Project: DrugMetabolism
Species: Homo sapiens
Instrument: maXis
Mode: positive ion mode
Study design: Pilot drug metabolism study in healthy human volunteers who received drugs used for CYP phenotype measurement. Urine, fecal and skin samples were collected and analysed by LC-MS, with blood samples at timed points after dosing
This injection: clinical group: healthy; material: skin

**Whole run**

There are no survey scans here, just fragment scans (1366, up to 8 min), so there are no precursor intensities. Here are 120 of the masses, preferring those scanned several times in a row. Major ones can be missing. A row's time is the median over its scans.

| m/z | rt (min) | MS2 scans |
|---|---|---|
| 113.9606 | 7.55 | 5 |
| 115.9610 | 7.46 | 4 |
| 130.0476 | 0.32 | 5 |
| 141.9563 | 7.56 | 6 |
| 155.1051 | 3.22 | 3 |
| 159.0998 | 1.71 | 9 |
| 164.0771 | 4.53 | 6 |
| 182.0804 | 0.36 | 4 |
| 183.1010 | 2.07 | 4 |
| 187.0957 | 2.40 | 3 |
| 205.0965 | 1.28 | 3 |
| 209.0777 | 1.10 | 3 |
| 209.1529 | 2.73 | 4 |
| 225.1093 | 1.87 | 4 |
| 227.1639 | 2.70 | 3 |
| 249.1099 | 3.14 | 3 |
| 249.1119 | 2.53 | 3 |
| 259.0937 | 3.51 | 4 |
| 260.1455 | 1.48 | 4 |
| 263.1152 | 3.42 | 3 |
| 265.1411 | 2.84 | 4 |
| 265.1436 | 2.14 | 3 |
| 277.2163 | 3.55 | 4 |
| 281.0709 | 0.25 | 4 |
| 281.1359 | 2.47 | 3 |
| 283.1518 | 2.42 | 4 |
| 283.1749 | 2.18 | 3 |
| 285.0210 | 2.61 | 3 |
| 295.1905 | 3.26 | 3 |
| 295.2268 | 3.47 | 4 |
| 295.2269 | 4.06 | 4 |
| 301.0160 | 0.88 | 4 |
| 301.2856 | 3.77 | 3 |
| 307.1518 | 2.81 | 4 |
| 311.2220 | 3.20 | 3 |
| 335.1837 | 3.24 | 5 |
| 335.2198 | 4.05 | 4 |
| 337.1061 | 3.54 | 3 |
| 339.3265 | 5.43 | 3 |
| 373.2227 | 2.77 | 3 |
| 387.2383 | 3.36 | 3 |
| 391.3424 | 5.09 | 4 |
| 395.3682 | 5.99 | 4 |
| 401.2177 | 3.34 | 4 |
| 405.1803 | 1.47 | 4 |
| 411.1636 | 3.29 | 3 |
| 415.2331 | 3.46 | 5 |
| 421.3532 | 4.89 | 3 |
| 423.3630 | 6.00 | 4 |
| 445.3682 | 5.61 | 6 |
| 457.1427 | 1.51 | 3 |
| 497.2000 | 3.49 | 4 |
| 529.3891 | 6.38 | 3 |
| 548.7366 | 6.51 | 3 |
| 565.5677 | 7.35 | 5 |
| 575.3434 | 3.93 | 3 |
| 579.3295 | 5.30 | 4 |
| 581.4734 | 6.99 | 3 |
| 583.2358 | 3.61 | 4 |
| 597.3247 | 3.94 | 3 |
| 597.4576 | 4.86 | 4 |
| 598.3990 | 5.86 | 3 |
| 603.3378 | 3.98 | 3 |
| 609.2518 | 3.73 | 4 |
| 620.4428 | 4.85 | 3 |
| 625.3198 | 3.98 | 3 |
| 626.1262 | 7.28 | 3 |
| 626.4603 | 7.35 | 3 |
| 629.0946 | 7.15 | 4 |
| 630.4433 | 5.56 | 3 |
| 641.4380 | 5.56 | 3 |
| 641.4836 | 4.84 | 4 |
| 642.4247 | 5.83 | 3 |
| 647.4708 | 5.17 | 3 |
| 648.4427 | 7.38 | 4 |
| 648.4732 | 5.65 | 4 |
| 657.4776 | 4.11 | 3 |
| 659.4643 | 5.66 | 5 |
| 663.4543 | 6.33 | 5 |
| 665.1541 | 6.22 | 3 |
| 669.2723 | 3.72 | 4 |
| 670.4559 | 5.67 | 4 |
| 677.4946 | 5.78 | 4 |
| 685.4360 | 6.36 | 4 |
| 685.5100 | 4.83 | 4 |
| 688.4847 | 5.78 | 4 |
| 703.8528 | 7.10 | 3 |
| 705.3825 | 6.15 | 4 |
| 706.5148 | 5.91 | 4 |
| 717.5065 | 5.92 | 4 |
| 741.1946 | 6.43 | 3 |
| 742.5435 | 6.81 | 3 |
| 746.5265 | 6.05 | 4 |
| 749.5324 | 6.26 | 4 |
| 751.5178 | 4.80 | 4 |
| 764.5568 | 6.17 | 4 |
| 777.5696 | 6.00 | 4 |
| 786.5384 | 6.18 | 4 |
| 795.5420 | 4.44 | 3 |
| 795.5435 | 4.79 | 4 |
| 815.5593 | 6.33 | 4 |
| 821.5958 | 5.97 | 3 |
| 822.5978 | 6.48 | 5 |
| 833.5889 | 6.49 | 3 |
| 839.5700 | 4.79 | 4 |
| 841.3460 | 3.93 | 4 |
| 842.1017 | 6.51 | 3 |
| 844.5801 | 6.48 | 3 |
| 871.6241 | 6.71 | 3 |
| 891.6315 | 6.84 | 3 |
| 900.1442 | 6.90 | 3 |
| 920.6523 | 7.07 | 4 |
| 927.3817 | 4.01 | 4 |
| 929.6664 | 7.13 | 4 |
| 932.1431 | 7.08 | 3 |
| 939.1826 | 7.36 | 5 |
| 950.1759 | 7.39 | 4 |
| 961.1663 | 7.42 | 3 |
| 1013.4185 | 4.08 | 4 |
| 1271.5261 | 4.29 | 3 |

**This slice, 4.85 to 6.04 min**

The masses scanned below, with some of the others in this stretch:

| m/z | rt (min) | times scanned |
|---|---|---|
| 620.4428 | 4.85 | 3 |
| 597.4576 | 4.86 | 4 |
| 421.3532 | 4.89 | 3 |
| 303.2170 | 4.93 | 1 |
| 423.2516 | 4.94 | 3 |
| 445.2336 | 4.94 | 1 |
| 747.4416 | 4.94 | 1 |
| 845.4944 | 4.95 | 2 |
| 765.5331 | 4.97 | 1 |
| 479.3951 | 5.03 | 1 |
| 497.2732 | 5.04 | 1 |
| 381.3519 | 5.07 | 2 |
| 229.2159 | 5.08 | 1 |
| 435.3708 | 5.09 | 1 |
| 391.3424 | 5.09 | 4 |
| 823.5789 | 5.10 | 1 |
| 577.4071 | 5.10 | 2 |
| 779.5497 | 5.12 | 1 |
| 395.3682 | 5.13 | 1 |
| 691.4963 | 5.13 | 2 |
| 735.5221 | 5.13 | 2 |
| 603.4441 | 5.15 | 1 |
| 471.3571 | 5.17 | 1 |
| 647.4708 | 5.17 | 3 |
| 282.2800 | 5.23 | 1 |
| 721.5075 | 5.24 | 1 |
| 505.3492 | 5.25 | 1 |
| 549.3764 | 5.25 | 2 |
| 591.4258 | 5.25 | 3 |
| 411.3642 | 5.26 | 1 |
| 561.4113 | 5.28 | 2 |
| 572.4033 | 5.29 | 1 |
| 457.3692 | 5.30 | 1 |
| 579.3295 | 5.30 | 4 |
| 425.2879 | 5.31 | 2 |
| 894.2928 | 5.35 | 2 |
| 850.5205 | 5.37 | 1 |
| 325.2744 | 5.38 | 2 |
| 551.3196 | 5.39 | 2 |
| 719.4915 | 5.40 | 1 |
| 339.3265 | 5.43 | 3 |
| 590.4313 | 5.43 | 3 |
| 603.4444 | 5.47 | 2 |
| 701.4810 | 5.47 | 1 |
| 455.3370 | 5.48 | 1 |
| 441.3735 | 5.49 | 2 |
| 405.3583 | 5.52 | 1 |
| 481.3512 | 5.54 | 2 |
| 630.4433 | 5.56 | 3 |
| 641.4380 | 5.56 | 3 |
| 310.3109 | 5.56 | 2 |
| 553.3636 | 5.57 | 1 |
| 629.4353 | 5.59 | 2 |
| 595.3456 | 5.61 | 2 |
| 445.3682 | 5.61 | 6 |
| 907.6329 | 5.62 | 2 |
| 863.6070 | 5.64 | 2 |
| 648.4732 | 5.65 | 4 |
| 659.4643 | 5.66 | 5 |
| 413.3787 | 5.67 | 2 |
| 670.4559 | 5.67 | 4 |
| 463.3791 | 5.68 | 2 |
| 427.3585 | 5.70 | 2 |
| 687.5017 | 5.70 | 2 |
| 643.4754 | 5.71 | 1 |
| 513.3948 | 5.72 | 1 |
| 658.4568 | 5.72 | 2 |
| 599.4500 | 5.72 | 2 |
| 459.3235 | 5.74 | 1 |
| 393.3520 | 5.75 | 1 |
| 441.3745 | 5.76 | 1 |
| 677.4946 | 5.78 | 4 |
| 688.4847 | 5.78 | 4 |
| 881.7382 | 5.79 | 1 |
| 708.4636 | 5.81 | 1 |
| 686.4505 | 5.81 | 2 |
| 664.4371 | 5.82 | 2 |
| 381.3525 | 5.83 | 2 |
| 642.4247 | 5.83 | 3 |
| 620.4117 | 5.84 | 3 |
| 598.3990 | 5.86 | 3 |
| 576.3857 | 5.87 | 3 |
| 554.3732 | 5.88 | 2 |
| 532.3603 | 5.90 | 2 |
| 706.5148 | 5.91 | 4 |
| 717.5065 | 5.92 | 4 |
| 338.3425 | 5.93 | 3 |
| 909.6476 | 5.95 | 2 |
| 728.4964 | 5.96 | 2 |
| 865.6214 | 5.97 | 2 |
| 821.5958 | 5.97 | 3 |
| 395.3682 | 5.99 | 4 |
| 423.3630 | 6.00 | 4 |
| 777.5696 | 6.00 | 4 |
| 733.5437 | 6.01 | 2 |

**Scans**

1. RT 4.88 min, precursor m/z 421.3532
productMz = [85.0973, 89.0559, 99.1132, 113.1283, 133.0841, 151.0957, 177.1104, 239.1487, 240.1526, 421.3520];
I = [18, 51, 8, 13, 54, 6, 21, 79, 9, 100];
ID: C23H49O6+; most likely C23H48O6 as [M+H]+. No structure assigned.
Peak formulas, by exact mass: 151.0957 C6H15O4+; 239.1487 C10H23O6+; 421.3520 precursor
Ranked candidates for C23H48O6 [M+H]+: 2-[2-[2-[2-(2-tridecoxyethoxy)ethoxy]ethoxy]ethoxy]ethanol, CCCCCCCCCCCCCOCCOCCOCCOCCOCCO (46%); CC(C)CC(C)CC(C)CC(C)COCCOCCOCCOCCOCCO (4%); CC(C)CC(C)CCCC(C)CCOCCOCCOCCOCCOCCO (3%); not listed (47%)

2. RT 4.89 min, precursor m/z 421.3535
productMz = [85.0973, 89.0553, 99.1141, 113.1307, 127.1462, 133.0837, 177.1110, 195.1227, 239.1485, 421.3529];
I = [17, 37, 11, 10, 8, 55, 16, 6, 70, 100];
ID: C23H49O6+; most likely C23H48O6 as [M+H]+. No structure assigned.
Peak formulas, by exact mass: 113.1307 C8H17+; 127.1462 C9H19+; 195.1227 C8H19O5+; 239.1485 C10H23O6+; 421.3529 precursor
Ranked candidates for C23H48O6 [M+H]+: 2-[2-[2-[2-(2-tridecoxyethoxy)ethoxy]ethoxy]ethoxy]ethanol, CCCCCCCCCCCCCOCCOCCOCCOCCOCCO (46%); CC(C)CC(C)CC(C)CC(C)COCCOCCOCCOCCOCCO (4%); CC(C)CC(C)CCCC(C)CCOCCOCCOCCOCCOCCO (3%); not listed (47%)

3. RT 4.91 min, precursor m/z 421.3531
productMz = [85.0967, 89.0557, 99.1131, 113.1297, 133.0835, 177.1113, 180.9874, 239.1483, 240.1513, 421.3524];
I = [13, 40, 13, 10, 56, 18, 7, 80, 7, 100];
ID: Ion formula C23H49O6+; adduct and structure open. A better scan would help confirm this.

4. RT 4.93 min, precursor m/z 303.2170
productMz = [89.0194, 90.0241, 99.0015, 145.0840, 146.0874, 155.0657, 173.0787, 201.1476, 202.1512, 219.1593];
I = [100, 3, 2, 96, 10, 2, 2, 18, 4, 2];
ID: C16H31O5+; most likely C16H30O5 as [M+H]+. No structure assigned. A better scan would help confirm this.
Peak formulas, by exact mass: 145.0840 C7H13O3+; 201.1476 C11H21O3+
Ranked candidates for C16H30O5 [M+H]+: dibutyl 2-butoxybutanedioate, CCCCOC(=O)CC(OCCCC)C(=O)OCCCC (45%); bis(2-methylpropyl) 2-(2-methylpropoxy)butanedioate, CC(C)COC(=O)CC(OCC(C)C)C(=O)OCC(C)C (13%); not listed (42%)

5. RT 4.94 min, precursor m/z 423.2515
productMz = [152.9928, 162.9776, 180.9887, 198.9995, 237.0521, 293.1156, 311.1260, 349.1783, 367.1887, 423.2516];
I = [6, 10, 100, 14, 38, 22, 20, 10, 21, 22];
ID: [M+H]+ of C20H39O7P, probably dibutyl 2-dibutoxyphosphorylbutanedioate, CCCCOC(=O)CC(C(=O)OCCCC)P(=O)(OCCCC)OCCCC.
Peak formulas, by exact mass: 152.9928 C3H6O5P+; 162.9776 C4H4O5P+; 180.9887 C4H6O6P+; 198.9995 C4H8O7P+; 237.0521 C8H14O6P+; 293.1156 C12H22O6P+; 311.1260 C12H24O7P+; 349.1783 C16H30O6P+ loss of C4H10O; 367.1887 C16H32O7P+ loss of C4H8; 423.2516 precursor
Ranked candidates for C20H39O7P [M+H]+: dibutyl 2-dibutoxyphosphorylbutanedioate, CCCCOC(=O)CC(C(=O)OCCCC)P(=O)(OCCCC)OCCCC (76%); not listed (24%)

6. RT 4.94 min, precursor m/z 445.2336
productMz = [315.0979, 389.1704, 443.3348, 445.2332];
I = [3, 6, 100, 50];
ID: Appears at about the same time as scan 5, and together they fit one molecule, C20H39O7P, as [M+H]+ there and [M+Na]+ here. That would make the ion C20H39NaO7P+.

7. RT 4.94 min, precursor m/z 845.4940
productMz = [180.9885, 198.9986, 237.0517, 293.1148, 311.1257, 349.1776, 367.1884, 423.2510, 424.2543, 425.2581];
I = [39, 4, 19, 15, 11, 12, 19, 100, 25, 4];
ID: Comes out with scan 5, and together they fit one molecule, C20H39O7P, as [M+H]+ there and [2M+H]+ here. The ion is then C40H79O14P2+.
Peak formulas, by exact mass: 180.9885 C4H6O6P+

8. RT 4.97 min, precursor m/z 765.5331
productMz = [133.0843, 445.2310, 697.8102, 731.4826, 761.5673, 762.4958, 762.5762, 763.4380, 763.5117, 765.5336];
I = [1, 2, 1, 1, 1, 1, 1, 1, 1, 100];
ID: Tentative composition C42H79NaO8P+. Another ion of the same compound would help confirm this.

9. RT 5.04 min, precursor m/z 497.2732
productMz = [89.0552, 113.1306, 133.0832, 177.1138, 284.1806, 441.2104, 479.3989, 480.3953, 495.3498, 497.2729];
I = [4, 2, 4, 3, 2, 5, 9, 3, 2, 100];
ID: Ion formula C24H42NaO9+; adduct and structure open. Another ion of the same compound would help confirm this.

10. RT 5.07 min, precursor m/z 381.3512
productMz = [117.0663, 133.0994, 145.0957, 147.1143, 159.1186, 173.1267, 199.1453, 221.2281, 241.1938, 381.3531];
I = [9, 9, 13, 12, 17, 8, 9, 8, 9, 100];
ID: Tentative composition C28H45+. A better scan would help confirm this.

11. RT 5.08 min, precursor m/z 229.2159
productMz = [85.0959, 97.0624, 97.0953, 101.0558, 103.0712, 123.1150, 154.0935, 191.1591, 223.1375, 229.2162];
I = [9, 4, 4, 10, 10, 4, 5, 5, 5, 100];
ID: Ion formula C14H29O2+; adduct and structure open. A better scan would help confirm this.

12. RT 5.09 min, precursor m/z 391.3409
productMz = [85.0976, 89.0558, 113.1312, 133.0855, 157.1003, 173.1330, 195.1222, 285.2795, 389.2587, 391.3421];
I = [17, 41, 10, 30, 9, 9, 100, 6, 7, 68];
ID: Tentative composition C22H47O5+.
Peak formulas, by exact mass: 113.1312 C8H17+; 173.1330 C13H17+; 195.1222 C8H19O5+; 285.2795 C18H37O2+; 391.3421 precursor
Ranked candidates for C22H46O5 [M+H]+: 2-[2-[2-(2-tetradecoxyethoxy)ethoxy]ethoxy]ethanol, CCCCCCCCCCCCCCOCCOCCOCCOCCO (38%); 2-[2-[2-(2-tetradecan-6-yloxyethoxy)ethoxy]ethoxy]ethanol, CCCCCCCCC(CCCCC)OCCOCCOCCOCCO (4%); not listed (58%)

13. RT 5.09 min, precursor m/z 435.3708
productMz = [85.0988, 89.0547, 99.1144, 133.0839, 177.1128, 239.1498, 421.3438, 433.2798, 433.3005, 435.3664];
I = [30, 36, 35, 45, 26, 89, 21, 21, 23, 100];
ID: C24H51O6+; most likely C24H50O6 as [M+H]+. No structure assigned.

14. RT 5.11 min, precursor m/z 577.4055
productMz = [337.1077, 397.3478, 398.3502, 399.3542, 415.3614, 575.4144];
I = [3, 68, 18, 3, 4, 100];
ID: Tentative composition C34H57O7+. A better scan would help confirm this. Much of the strong signal is not assigned to this ion.

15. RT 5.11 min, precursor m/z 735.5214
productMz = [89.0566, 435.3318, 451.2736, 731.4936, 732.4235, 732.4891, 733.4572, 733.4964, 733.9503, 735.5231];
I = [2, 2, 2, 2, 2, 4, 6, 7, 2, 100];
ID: Tentative composition C37H76NaO12+. Another ion of the same compound would help confirm this.

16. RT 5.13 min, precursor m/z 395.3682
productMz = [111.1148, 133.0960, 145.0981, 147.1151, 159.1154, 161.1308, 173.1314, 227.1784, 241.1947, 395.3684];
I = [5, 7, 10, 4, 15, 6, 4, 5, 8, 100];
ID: Tentative composition C29H47+. A better scan would help confirm this.
Peak formulas, by exact mass: 111.1148 C8H15+; 147.1151 C11H15+; 159.1154 C12H15+; 161.1308 C12H17+; 173.1314 C13H17+; 227.1784 C17H23+; 241.1947 C18H25+; 395.3684 precursor
Ranked candidates: Ikshusterol, CCC(CCC(C)C1CCC2C3C(O)C=C4CC(O)CCC4(C)C3CCC12C)C(C)C as [M+H-2H2O]+ (23%); CCC(CCC(C)C1CCC2C3C=CC4=CC=CCC4(C)C3CCC12C)C(C)C as [M+H]+ (11%); CCC(C=CC(C)C1CCC2C3CCC4=CC=CCC4(C)C3CCC12C)C(C)C as [M+H]+ (4%); Stigmast-4-ene-3,6-diol, CCC(CCC(C)C1CCC2C3CC(O)C4=CC(O)CCC4(C)C3CCC12C)C(C)C as [M+H-2H2O]+ (3%); not listed (59%)

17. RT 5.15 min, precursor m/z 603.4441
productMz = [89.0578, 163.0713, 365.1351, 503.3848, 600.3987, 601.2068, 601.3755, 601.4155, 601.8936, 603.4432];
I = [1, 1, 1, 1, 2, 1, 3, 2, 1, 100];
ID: Low-mass fragments fit 89.0578 C4H9O2+. Possible markers: 89.0578 (polyethylene glycol unit).

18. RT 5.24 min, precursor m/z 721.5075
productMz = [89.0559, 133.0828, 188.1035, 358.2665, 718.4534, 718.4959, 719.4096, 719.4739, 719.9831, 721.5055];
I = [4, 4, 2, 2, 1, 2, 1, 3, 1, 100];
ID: Ion formula C36H74NaO12+; adduct and structure open. Another ion of the same compound would help confirm this.

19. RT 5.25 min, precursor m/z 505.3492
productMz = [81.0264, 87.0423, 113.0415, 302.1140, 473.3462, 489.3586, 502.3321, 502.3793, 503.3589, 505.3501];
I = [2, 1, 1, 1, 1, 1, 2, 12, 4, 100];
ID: Low-mass fragments fit 87.0423 C4H7O2+.

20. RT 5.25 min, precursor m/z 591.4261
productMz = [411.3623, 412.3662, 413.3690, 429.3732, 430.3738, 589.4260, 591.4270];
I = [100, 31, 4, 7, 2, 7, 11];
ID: C35H59O7+; most likely C35H58O7 as [M+H]+. No structure assigned.
Peak formulas, by exact mass: 411.3623 C29H47O+; 429.3732 C29H49O2+; 591.4270 precursor
Ranked candidates for C35H58O7 [M+H]+: CCC(CCC(C)C1CCC2C3C(=O)C=C4CC(OC5OC(CO)C(O)C(O)C5O)CCC4(C)C3CCC12C)C(C)C (47%); not listed (53%)

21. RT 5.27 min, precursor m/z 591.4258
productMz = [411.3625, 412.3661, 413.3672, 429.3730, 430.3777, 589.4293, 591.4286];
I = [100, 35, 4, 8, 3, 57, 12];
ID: C35H59O7+; most likely C35H58O7 as [M+H]+. No structure assigned.
Peak formulas, by exact mass: 411.3625 C29H47O+; 429.3730 C29H49O2+; 591.4286 precursor
Ranked candidates for C35H58O7 [M+H]+: CCC(CCC(C)C1CCC2C3C(=O)C=C4CC(OC5OC(CO)C(O)C(O)C5O)CCC4(C)C3CCC12C)C(C)C (47%); not listed (53%)

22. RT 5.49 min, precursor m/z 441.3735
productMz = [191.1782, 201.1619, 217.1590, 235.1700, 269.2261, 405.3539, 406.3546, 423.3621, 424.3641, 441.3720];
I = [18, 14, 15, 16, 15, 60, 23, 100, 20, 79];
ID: Ion formula C30H49O2+; adduct and structure open.
Peak formulas, by exact mass: 191.1782 C14H23+; 201.1619 C15H21+; 217.1590 C15H21O+; 235.1700 C15H23O2+; 269.2261 C20H29+; 405.3539 C30H45+ loss of 2 H2O; 423.3621 C30H47O+ loss of H2O

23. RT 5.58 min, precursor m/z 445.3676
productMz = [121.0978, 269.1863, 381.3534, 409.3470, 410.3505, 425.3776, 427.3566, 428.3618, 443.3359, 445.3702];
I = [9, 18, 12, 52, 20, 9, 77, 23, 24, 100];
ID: Ion formula C29H49O3+; adduct and structure open.
Peak formulas, by exact mass: 381.3534 C28H45+ loss of CH2O2 + H2O; 409.3470 C29H45O+ loss of 2 H2O; 427.3566 C29H47O2+ loss of H2O; 445.3702 precursor

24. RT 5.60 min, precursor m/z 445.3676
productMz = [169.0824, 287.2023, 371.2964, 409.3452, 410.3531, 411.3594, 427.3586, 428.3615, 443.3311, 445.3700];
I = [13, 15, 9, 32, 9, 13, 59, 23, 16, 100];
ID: Ion formula C29H49O3+; adduct and structure open.
Peak formulas, by exact mass: 287.2023 C19H27O2+; 371.2964 C25H39O2+ loss of C4H10O; 409.3452 C29H45O+ loss of 2 H2O; 427.3586 C29H47O2+ loss of H2O; 445.3700 precursor

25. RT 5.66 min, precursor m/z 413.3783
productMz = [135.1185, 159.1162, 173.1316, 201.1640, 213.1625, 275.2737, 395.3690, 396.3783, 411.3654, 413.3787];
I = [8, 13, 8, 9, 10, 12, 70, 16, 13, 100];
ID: Tentative composition C29H49O+.
Peak formulas, by exact mass: 159.1162 C12H15+; 173.1316 C13H17+; 201.1640 C15H21+; 213.1625 C16H21+; 275.2737 C20H35+; 395.3690 C29H47+ loss of H2O; 413.3787 precursor

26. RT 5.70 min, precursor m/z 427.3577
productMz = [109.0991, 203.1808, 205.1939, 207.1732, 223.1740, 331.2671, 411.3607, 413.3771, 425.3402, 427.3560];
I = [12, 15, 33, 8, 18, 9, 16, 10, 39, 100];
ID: Tentative composition C29H47O2+.

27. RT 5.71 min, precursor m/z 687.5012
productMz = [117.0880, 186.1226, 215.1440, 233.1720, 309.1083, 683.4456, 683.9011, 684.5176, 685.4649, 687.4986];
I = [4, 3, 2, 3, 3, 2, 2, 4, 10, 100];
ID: Tentative composition C36H72NaO10+. Another ion of the same compound would help confirm this.

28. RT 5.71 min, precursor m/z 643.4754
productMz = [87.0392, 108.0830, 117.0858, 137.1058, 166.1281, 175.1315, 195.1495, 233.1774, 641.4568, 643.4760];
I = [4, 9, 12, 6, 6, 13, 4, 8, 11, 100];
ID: Ion formula C36H67O9+; adduct and structure open. A better scan would help confirm this.

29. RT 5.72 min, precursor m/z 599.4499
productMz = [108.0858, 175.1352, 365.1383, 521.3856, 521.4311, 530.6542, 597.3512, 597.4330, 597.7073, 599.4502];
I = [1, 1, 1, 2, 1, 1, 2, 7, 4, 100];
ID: Tentative composition C32H64NaO8+. Another ion of the same compound would help confirm this.

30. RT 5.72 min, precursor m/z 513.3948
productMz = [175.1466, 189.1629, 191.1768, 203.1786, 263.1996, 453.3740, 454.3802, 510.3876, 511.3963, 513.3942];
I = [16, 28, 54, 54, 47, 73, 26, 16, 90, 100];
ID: Ion formula C33H53O4+; adduct and structure open.
Peak formulas, by exact mass: 175.1466 C13H19+; 189.1629 C14H21+; 191.1768 C14H23+; 203.1786 C15H23+; 263.1996 C17H27O2+; 453.3740 C31H49O2+ loss of C2H4O2; 513.3942 precursor

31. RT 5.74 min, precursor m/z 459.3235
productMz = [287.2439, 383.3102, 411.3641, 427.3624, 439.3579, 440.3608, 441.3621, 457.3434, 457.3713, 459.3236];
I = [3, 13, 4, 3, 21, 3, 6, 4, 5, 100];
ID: Tentative composition C30H44NaO2+. Another ion of the same compound would help confirm this.

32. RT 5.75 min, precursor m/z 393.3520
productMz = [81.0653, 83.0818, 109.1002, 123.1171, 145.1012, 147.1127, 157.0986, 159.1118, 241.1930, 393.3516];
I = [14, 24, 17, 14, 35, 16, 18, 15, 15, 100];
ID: Ion formula C29H45+; adduct and structure open. A better scan would help confirm this.

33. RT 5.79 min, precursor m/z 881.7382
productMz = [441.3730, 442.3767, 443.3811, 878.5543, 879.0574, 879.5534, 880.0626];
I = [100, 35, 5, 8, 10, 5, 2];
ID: Tentative composition C60H97O4+. Likely class: Prenol lipids.
Peak formulas, by exact mass: 441.3730 C30H49O2+

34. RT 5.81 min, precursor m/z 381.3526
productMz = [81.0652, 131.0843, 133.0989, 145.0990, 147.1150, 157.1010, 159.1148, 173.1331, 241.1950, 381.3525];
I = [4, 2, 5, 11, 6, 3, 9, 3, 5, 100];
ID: Ion formula C28H45+; adduct and structure open.
Peak formulas, by exact mass: 131.0843 C10H11+; 133.0989 C10H13+; 145.0990 C11H13+; 147.1150 C11H15+; 157.1010 C12H13+; 159.1148 C12H15+; 173.1331 C13H17+; 241.1950 C18H25+; 381.3525 precursor

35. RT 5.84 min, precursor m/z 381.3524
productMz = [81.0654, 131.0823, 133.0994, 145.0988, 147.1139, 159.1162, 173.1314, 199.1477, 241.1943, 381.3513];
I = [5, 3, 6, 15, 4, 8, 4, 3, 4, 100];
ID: Ion formula C28H45+; adduct and structure open. Likely class: Steroids and steroid derivatives.
Peak formulas, by exact mass: 133.0994 C10H13+; 159.1162 C12H15+; 173.1314 C13H17+; 199.1477 C15H19+; 241.1943 C18H25+; 381.3513 precursor

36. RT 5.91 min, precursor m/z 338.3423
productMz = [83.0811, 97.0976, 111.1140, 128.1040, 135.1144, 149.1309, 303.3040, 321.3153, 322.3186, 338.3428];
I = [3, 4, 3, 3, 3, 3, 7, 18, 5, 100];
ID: A weak lead: FA 22:1 amide, C22H43NO, [M+H]+.
Peak formulas, by exact mass: 149.1309 C11H17+; 303.3040 C22H39+ loss of H2O + NH3; 321.3153 C22H41O+ loss of NH3; 338.3428 precursor

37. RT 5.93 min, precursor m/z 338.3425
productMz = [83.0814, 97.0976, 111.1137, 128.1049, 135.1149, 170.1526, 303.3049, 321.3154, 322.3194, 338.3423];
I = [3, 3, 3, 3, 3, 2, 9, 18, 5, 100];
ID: Lipid FA 22:1 amide (C22H43NO, [M+H]+); chains and positions are not fixed.
Peak formulas, by exact mass: 128.1049 C7H14NO+; 135.1149 C10H15+; 170.1526 C10H20NO+; 303.3049 C22H39+ loss of H2O + NH3; 321.3154 C22H41O+ loss of NH3; 338.3423 precursor

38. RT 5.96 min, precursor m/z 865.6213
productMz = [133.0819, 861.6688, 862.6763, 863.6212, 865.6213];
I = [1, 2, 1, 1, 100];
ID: Tentative composition C44H90NaO14+. Another ion of the same compound would help confirm this.

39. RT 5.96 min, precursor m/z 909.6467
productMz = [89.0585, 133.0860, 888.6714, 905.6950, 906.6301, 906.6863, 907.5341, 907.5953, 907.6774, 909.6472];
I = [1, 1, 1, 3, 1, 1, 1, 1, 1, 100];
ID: Tentative composition C46H94NaO15+. Another ion of the same compound would help confirm this.

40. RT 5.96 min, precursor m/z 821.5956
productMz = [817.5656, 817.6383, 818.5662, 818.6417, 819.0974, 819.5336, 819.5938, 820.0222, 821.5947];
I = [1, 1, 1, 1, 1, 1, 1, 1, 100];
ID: Tentative composition C42H86NaO13+. Another ion of the same compound would help confirm this.

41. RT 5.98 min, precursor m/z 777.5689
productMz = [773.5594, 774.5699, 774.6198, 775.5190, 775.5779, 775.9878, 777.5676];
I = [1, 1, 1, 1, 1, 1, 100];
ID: Ion formula C40H82NaO12+; adduct and structure open. Another ion of the same compound would help confirm this.

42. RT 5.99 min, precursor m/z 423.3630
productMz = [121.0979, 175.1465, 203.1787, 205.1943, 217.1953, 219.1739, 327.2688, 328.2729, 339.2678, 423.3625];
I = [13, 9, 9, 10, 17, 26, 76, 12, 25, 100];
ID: C30H47O+; most likely C30H46O as [M+H]+. No structure assigned.
Peak formulas, by exact mass: 175.1465 C13H19+; 203.1787 C15H23+; 205.1943 C15H25+; 217.1953 C16H25+; 219.1739 C15H23O+; 327.2688 C23H35O+ loss of C7H12; 339.2678 C24H35O+ loss of C6H12; 423.3625 precursor

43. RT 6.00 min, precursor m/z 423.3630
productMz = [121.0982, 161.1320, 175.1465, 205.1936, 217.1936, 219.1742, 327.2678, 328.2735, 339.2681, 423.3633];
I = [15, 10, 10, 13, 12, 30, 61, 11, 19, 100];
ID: C30H47O+; most likely C30H46O as [M+H]+. No structure assigned.
Peak formulas, by exact mass: 161.1320 C12H17+; 175.1465 C13H19+; 205.1936 C15H25+; 217.1936 C16H25+; 219.1742 C15H23O+; 327.2678 C23H35O+ loss of C7H12; 339.2681 C24H35O+ loss of C6H12; 423.3633 precursor

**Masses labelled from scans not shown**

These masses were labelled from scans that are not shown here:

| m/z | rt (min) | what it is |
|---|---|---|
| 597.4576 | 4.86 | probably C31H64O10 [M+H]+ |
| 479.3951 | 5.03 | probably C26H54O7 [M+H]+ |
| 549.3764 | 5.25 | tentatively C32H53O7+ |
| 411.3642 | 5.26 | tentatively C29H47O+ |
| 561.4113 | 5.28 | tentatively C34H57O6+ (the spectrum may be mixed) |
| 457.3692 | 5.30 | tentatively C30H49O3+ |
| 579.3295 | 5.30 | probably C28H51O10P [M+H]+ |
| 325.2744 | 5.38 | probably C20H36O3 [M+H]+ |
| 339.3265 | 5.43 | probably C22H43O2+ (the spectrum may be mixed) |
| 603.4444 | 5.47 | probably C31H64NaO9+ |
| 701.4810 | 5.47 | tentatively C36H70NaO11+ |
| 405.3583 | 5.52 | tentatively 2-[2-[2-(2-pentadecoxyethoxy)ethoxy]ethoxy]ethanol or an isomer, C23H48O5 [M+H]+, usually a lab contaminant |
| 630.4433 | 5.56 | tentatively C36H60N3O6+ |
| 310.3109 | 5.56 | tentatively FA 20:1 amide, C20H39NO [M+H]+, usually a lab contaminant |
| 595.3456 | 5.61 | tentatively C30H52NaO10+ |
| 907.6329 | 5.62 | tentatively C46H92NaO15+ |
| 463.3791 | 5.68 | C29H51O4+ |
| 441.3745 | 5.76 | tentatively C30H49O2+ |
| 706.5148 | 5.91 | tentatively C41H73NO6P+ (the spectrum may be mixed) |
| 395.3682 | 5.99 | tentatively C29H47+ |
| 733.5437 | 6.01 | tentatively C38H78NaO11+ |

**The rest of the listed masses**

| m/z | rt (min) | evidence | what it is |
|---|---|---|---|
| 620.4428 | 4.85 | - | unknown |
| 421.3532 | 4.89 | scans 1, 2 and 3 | probably C23H48O6 [M+H]+ |
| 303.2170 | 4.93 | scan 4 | probably C16H30O5 [M+H]+ |
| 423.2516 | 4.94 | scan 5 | likely dibutyl 2-dibutoxyphosphorylbutanedioate, C20H39O7P [M+H]+, usually a lab contaminant |
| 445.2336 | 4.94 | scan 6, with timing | probably [M+Na]+ of the molecule that gives 423.2516 (likely dibutyl 2-dibutoxyphosphorylbutanedioate), usually a lab contaminant |
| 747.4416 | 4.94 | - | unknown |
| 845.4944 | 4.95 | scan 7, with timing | probably [2M+H]+ of the molecule that gives 423.2516 (likely dibutyl 2-dibutoxyphosphorylbutanedioate), usually a lab contaminant |
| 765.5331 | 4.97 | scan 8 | tentatively C42H79NaO8P+ |
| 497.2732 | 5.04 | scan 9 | probably C24H42NaO9+ |
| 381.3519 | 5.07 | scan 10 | tentatively C28H45+ |
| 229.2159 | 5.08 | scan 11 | probably C14H29O2+ |
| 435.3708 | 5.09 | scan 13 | probably C24H50O6 [M+H]+ |
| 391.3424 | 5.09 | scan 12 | tentatively C22H47O5+ |
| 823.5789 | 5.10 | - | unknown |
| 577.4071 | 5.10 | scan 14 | tentatively C34H57O7+ (the spectrum may be mixed) |
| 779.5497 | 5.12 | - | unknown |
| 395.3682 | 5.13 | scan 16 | tentatively C29H47+ |
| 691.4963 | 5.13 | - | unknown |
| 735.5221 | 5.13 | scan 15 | tentatively C37H76NaO12+ |
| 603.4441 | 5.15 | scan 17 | unknown |
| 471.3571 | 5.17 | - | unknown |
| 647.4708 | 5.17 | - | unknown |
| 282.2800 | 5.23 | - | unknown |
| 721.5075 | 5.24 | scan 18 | probably C36H74NaO12+ |
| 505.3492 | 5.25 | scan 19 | unknown |
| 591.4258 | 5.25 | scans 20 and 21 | probably C35H58O7 [M+H]+ |
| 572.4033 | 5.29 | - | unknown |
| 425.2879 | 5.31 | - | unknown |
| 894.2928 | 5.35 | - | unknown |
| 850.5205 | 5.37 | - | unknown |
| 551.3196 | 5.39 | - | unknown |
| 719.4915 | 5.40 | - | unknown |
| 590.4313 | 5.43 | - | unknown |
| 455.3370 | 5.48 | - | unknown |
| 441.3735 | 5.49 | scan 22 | C30H49O2+ |
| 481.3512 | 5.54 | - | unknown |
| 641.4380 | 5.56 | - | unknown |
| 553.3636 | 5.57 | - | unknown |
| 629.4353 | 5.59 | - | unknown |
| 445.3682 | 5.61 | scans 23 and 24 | C29H49O3+ |
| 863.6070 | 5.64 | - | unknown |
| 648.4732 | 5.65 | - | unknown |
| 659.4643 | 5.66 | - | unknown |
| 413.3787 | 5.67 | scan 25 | tentatively C29H49O+ |
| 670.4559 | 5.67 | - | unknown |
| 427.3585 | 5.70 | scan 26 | tentatively C29H47O2+ |
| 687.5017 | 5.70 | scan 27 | tentatively C36H72NaO10+ |
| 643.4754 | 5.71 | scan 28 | probably C36H67O9+ |
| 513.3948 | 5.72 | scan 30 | C33H53O4+ |
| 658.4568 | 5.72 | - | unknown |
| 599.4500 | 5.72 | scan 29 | tentatively C32H64NaO8+ |
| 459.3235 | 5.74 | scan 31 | tentatively C30H44NaO2+ |
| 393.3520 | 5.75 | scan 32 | probably C29H45+ |
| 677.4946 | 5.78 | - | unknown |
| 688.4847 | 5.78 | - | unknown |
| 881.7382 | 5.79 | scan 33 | tentatively C60H97O4+ |
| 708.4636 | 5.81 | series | probably a PEG-type polymer or detergent, in a series with steps of C2H4O |
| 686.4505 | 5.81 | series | probably a PEG-type polymer or detergent, in a series with steps of C2H4O |
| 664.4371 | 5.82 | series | probably a PEG-type polymer or detergent, in a series with steps of C2H4O |
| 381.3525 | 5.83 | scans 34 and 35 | C28H45+ |
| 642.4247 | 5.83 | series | probably a PEG-type polymer or detergent, in a series with steps of C2H4O |
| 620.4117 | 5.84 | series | probably a PEG-type polymer or detergent, in a series with steps of C2H4O |
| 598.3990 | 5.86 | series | probably a PEG-type polymer or detergent, in a series with steps of C2H4O |
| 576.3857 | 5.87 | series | probably a PEG-type polymer or detergent, in a series with steps of C2H4O |
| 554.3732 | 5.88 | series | probably a PEG-type polymer or detergent, in a series with steps of C2H4O |
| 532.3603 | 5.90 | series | probably a PEG-type polymer or detergent, in a series with steps of C2H4O |
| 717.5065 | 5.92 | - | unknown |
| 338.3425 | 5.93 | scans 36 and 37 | FA 22:1 amide, C22H43NO [M+H]+, usually a lab contaminant |
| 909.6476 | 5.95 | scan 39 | tentatively C46H94NaO15+ |
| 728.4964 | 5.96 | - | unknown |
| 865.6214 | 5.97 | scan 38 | tentatively C44H90NaO14+ |
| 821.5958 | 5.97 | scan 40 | tentatively C42H86NaO13+ |
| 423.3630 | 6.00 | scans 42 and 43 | probably C30H46O [M+H]+ |
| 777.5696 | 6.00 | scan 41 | probably C40H82NaO12+ |

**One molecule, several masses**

- At 4.94 min, 3 masses probably come from one molecule, likely dibutyl 2-dibutoxyphosphorylbutanedioate (C20H39O7P), usually a lab contaminant: 423.2516 [M+H]+, 445.2336 [M+Na]+ and 845.4944 [2M+H]+.